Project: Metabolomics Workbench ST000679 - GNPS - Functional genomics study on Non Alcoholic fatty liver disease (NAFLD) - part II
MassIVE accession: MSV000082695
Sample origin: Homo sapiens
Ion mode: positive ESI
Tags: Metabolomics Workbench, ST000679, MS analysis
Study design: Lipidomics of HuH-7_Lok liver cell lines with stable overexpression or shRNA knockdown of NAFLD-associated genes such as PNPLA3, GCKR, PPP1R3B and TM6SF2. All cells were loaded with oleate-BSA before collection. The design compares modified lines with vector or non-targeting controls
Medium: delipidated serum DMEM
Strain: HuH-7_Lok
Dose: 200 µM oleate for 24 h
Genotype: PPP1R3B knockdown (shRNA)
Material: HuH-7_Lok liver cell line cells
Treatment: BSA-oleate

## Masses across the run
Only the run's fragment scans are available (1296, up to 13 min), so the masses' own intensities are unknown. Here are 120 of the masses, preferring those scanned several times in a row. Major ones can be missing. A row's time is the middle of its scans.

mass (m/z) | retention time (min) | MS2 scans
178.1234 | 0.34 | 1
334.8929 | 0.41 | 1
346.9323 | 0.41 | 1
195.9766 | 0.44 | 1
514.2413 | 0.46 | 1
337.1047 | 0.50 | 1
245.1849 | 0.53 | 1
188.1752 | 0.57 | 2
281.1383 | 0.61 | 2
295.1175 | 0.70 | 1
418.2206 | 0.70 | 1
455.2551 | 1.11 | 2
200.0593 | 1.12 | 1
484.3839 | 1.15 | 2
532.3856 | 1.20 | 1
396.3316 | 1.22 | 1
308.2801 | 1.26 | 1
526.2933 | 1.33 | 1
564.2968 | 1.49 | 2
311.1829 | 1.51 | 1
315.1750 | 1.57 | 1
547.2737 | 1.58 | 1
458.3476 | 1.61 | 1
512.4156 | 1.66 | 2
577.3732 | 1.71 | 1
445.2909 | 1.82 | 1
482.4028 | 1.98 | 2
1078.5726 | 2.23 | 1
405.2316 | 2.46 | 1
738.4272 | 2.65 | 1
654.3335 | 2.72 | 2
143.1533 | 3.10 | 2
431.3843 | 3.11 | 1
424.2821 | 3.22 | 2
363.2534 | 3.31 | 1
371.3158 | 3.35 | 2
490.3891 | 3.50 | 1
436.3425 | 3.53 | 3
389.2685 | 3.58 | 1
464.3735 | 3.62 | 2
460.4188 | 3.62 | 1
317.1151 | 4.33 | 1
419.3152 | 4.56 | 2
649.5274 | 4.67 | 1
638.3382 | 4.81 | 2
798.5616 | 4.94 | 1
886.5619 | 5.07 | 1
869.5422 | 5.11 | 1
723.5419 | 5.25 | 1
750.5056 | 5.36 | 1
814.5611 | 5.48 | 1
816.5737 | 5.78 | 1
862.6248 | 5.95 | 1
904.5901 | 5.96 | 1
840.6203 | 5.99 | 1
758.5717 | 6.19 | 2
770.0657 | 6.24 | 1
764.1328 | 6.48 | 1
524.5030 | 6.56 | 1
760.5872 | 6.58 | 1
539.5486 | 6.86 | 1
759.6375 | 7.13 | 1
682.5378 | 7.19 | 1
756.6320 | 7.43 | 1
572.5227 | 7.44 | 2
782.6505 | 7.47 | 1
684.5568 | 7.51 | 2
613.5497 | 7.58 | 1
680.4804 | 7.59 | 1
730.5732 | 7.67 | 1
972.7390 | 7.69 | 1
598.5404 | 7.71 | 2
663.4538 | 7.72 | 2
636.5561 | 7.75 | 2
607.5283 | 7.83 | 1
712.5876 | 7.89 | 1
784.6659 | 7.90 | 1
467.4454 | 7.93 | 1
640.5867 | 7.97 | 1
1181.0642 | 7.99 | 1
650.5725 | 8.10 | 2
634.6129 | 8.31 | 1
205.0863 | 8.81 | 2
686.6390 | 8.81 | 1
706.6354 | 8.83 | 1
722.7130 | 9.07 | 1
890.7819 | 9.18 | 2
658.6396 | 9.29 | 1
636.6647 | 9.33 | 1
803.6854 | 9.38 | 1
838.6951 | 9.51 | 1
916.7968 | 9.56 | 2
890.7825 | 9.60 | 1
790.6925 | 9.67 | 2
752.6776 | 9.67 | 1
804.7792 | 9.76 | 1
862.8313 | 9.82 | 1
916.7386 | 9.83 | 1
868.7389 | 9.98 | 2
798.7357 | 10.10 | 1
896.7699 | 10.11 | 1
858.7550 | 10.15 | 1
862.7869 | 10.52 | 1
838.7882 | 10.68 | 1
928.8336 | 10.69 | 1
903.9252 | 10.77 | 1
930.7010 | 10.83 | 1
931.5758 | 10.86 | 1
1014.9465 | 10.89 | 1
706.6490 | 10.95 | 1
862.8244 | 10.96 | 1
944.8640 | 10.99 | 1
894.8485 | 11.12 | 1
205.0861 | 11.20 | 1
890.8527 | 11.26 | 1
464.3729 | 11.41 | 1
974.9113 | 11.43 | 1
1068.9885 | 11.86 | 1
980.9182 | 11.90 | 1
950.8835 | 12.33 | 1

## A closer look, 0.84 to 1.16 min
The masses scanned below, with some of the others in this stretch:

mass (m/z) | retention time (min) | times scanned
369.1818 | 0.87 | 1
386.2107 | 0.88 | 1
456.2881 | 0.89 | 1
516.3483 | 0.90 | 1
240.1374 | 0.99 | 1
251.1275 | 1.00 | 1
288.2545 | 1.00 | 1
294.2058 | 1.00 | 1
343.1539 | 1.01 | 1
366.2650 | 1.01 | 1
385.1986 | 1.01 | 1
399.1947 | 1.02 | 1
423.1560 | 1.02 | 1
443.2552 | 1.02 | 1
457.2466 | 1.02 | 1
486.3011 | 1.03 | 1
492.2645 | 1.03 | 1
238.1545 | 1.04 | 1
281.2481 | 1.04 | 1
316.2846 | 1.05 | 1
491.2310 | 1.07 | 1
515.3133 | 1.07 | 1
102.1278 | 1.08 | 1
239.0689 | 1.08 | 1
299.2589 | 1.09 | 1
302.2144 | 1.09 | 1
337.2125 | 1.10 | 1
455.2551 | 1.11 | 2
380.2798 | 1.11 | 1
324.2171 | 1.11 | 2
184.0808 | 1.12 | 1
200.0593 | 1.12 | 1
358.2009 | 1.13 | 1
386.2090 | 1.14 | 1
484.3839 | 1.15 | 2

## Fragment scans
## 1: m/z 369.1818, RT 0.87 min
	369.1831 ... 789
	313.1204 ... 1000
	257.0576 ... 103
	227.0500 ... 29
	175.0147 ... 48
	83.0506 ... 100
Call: Mass differences fit C4H8 to 313.1204. Tentative formulas, best first: C19H30O5P+ 0.35.

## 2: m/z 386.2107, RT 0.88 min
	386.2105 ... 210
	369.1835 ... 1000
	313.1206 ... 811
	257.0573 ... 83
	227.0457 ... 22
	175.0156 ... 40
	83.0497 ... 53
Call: Tentative composition C19H33NO5P+. Estimated probability 0.57.
Annotated peaks:
  386.2105: precursor
  369.1835: C19H30O5P+ (loss of NH3)
  313.1206: C15H22O5P+ (loss of C4H11N)
  257.0573: C11H14O5P+
  83.0497: C5H7O+

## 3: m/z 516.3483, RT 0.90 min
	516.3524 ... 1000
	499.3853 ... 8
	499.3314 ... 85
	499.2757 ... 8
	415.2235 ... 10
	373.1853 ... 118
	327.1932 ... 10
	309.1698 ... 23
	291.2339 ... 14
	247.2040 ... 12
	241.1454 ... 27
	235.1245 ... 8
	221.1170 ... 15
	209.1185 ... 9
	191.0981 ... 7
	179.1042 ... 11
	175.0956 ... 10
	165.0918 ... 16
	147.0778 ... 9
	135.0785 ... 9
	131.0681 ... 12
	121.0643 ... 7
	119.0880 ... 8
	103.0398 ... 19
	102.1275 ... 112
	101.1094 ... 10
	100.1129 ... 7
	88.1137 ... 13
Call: By mass alone: 165.0918 C10H13O2+, 103.0398 C4H7O3+, 102.1275 C6H16N+, 100.1129 C6H14N+.

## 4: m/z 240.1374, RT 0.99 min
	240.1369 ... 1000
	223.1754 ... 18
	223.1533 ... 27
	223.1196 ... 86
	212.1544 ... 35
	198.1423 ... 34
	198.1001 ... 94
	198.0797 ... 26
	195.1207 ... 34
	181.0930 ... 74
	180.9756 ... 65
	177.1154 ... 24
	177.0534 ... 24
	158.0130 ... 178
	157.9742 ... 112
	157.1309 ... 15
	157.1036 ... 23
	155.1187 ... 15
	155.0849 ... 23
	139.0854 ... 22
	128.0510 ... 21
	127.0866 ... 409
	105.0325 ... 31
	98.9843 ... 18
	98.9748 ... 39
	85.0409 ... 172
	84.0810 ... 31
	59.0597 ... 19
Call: By mass alone: 155.0849 C12H11+, 84.0810 C5H10N+.

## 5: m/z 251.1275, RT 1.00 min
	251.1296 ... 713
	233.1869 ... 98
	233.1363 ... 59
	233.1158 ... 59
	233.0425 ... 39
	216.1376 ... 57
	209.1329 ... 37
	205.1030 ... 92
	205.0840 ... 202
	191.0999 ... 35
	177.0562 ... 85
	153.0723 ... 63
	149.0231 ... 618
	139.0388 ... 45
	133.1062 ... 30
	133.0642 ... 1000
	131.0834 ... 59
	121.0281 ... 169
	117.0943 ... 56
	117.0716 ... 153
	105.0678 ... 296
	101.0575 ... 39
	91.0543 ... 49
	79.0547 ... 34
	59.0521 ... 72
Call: Tentative composition C14H19O4+. The call may need more than this one scan. Estimated probability 0.77.
Possible structures for C14H18O4 [M+H]+ (probability):
  21% 2-O-butyl 1-O-ethyl benzene-1,2-dicarboxylate, CCCCOC(=O)c1ccccc1C(=O)OCC
  79% not listed
Annotated peaks:
  251.1296: precursor
  149.0231: C8H5O3+
  139.0388: C7H7O3+
  133.0642: C9H9O+
  121.0281: C7H5O2+
  91.0543: C7H7+

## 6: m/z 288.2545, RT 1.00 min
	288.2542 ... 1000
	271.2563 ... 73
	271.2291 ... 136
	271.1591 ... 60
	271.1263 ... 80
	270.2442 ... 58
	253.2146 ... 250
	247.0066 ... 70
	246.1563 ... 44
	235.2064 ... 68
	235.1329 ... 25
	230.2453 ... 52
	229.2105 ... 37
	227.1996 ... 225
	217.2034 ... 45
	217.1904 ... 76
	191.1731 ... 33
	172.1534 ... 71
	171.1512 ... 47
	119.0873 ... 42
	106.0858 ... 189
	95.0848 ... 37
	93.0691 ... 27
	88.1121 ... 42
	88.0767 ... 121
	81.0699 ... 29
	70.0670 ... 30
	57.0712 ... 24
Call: Tentative composition C16H34NO3+. This scan alone may not settle the call.

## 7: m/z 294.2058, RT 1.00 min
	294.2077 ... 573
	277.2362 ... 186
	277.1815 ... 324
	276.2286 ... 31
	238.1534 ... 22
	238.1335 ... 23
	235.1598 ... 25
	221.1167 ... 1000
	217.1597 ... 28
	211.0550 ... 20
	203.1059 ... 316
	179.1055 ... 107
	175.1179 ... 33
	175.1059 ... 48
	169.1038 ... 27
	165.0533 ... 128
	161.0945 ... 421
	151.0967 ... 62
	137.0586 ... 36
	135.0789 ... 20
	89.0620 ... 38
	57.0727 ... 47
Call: Tentative composition C17H28NO3+. Another ion of the same compound would help confirm this. Estimated probability 0.58.
Annotated peaks:
  294.2077: precursor
  277.1815: C17H25O3+ (loss of NH3)
  221.1167: C13H17O3+ (loss of C4H11N)

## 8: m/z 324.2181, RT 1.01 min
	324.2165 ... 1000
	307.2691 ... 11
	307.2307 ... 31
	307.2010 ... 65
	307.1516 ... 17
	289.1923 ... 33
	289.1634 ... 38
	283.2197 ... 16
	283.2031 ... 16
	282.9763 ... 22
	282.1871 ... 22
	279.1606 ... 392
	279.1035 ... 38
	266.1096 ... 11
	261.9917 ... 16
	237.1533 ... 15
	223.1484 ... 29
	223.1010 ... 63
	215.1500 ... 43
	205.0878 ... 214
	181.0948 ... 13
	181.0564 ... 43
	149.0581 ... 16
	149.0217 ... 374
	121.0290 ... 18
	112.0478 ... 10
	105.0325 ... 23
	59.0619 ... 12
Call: Tentative composition C18H30NO4+. This scan alone may not settle the call.

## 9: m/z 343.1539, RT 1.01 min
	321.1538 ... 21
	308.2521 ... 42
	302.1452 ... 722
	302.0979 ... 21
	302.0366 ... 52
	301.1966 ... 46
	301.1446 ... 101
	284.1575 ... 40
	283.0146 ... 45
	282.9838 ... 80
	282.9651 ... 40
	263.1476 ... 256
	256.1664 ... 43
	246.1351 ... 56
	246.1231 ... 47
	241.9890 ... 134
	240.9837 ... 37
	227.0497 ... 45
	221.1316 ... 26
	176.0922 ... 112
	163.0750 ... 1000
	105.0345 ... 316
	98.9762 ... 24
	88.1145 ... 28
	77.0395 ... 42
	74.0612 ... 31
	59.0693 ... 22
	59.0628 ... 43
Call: Tentatively Di(propylene glycol) dibenzoate, CC(COCC(C)OC(=O)c1ccccc1)OC(=O)c1ccccc1 (C20H22O5, [M+H]+). Estimated probability 0.64. Likely class: Benzene and substituted derivatives. This scan alone may not settle the call.
Possible structures for C20H22O5 [M+H]+ (probability):
  64% Di(propylene glycol) dibenzoate, CC(COCC(C)OC(=O)c1ccccc1)OC(=O)c1ccccc1
  8% 2-(2-benzoyloxypropoxy)propyl benzoate, CC(COC(=O)c1ccccc1)OCC(C)OC(=O)c1ccccc1
  7% 3-(3-benzoyloxypropoxy)propyl benzoate, O=C(OCCCOCCCOC(=O)c1ccccc1)c1ccccc1
  7% 2-(1-benzoyloxypropan-2-yloxy)propyl benzoate, CC(COC(=O)c1ccccc1)OC(C)COC(=O)c1ccccc1
  14% not listed
Annotated peaks:
  301.1446: C18H21O4+ (loss of C2H2O)
  163.0750: C10H11O2+
  105.0345: C7H5O+
  77.0395: C6H5+

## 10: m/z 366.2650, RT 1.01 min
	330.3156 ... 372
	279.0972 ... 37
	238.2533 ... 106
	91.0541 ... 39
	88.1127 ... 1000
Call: Tentative composition C21H36NO4+. Estimated probability 0.63.
Annotated peaks:
  238.2533: C16H32N+
  88.1127: C5H14N+

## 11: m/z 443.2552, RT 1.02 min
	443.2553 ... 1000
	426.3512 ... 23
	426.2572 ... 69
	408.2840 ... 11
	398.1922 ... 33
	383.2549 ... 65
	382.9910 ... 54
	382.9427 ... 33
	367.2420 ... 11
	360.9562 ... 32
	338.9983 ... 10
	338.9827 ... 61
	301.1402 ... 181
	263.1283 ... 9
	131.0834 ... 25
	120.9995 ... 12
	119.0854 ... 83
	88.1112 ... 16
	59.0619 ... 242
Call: By mass alone: 119.0854 C9H11+, 88.1112 C5H14N+.

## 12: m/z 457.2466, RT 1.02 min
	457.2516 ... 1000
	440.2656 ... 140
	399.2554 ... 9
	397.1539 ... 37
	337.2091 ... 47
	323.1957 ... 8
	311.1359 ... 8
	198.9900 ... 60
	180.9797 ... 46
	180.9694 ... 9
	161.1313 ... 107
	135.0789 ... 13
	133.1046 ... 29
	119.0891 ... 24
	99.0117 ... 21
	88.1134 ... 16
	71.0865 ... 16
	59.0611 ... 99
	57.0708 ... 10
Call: By mass alone: 71.0865 C5H11+, 59.0611 C2H7N2+, 57.0708 C4H9+.

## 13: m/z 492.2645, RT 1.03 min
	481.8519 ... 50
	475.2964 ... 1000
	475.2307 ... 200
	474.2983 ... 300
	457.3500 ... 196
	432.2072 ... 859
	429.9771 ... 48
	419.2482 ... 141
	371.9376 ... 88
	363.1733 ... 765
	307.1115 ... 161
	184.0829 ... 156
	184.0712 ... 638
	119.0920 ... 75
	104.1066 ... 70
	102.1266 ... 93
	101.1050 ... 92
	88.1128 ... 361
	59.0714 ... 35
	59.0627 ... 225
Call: By mass alone: 104.1066 C5H14NO+, 88.1128 C5H14N+.

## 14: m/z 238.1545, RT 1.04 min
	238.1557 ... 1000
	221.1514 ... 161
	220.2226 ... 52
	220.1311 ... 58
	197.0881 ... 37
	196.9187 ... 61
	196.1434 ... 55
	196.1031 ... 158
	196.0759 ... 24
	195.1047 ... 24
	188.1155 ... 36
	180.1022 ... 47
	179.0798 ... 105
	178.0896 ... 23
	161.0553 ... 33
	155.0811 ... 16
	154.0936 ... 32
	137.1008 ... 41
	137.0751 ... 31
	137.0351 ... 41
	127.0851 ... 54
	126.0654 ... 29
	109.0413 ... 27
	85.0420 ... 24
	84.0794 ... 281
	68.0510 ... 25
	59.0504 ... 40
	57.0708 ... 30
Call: Mass differences fit C2H2O to 196.1434, C3H9N to 179.0798. By mass alone: 126.0654 C5H8N3O+, 57.0708 C4H9+.

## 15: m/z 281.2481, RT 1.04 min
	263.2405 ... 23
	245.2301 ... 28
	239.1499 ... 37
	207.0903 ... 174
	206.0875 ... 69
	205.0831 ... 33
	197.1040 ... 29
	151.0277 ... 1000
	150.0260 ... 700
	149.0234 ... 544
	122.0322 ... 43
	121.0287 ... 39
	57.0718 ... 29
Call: Composition C18H33O2+; not identified further. Another ion of the same compound would help confirm this. Some main peaks are unassigned, so the spectrum may be mixed.

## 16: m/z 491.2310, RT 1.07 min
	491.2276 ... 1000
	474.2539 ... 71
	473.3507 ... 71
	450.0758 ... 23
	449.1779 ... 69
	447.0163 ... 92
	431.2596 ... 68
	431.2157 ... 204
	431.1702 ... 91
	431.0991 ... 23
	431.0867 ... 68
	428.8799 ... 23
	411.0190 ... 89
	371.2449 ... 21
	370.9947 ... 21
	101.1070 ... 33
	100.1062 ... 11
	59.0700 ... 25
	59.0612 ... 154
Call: By mass alone: 101.1070 C5H13N2+, 59.0612 C2H7N2+.

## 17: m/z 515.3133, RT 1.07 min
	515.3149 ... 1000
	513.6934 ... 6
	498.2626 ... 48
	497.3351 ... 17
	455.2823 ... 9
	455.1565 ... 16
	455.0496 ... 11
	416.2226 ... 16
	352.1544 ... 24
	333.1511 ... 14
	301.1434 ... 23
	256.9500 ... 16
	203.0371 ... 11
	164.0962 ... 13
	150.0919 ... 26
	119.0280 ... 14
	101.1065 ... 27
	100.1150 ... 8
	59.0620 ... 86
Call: By mass alone: 150.0919 C9H12NO+, 101.1065 C5H13N2+.

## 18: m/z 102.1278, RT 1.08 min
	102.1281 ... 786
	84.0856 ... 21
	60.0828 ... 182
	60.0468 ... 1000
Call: Tentative composition C6H16N+.

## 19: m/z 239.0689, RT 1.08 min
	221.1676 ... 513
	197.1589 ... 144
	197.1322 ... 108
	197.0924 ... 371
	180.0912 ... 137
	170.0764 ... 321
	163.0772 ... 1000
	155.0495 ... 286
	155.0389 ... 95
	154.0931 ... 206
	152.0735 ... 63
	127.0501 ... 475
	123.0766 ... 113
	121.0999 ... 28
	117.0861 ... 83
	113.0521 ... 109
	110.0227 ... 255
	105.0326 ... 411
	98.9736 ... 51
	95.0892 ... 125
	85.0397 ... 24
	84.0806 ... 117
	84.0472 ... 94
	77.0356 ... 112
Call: By mass alone: 84.0806 C5H10N+.

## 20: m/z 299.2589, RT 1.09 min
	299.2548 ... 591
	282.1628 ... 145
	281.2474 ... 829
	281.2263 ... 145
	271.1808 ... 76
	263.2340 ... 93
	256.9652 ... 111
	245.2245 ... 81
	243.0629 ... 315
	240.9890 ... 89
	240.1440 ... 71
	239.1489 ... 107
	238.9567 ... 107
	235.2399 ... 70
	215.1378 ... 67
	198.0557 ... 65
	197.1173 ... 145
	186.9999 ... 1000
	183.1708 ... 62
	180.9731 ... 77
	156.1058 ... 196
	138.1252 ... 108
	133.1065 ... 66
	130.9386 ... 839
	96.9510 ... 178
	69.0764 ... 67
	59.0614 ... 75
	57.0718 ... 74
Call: Mass differences fit H2O to 281.2474. By mass alone: 59.0614 C2H7N2+.

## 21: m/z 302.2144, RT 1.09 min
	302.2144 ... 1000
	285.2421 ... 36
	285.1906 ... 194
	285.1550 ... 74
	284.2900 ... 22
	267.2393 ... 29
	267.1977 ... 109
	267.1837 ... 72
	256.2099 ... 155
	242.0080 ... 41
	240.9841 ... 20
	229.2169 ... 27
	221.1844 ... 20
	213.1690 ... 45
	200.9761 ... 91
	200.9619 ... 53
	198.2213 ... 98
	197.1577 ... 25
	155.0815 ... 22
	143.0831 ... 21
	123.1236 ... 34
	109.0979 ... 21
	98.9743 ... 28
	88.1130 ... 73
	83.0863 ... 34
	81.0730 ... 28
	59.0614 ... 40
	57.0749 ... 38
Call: Mass differences fit CH2O2 to 256.2099. By mass alone: 88.1130 C5H14N+, 83.0863 C6H11+.

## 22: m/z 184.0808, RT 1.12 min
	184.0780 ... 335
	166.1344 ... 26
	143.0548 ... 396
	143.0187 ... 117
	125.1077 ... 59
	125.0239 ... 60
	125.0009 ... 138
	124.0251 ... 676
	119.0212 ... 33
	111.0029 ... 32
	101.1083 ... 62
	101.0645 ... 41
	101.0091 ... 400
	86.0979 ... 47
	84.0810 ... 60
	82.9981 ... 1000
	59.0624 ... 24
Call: By mass alone: 84.0810 C5H10N+.

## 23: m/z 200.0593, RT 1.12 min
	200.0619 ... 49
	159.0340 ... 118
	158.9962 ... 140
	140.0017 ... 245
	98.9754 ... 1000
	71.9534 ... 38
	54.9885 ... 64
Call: Probably not a sample metabolite as such: calcium adduct ion, CaC7H14NO3+. Estimated probability 0.58.

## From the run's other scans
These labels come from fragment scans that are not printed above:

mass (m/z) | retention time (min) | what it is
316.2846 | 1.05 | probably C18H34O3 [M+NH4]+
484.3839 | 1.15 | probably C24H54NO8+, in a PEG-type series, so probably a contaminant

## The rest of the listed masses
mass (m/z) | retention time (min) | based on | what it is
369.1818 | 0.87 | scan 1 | unknown
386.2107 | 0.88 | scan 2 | tentatively C19H33NO5P+
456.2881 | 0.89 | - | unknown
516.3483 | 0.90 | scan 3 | unknown
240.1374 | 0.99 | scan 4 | unknown
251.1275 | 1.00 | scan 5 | tentatively C14H19O4+
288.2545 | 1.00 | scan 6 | tentatively C16H34NO3+
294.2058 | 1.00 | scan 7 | tentatively C17H28NO3+
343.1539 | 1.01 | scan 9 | tentatively Di(propylene glycol) dibenzoate, C20H22O5 [M+H]+, usually a lab contaminant
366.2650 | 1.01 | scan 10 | tentatively C21H36NO4+
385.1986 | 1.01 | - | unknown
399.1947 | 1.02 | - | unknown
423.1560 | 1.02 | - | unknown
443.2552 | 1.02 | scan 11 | unknown
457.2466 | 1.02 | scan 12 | unknown
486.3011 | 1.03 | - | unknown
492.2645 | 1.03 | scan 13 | unknown
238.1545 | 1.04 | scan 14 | unknown
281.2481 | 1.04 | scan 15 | probably C18H33O2+ (the spectrum may be mixed)
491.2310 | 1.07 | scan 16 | unknown
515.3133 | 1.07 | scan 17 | unknown
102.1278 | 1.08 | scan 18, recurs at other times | tentatively C6H16N+ (perhaps background, or a peak's tail)
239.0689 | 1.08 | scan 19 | unknown
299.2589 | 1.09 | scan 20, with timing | probably [M+H]+ of the molecule that gives 316.2846 (C18H34O3)
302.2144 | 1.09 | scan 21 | unknown
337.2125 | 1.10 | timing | probably [M+K]+ of the molecule that gives 316.2846 (C18H34O3)
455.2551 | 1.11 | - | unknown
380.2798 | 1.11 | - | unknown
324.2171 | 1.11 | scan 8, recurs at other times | tentatively C18H30NO4+ (perhaps background, or a peak's tail)
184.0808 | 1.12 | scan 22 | unknown
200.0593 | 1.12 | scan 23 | probably a calcium adduct ion
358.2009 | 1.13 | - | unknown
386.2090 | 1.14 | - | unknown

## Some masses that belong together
- At 1.05 min, 3 masses probably come from one molecule, C18H34O3: 316.2846 [M+NH4]+, 299.2589 [M+H]+ and 337.2125 [M+K]+.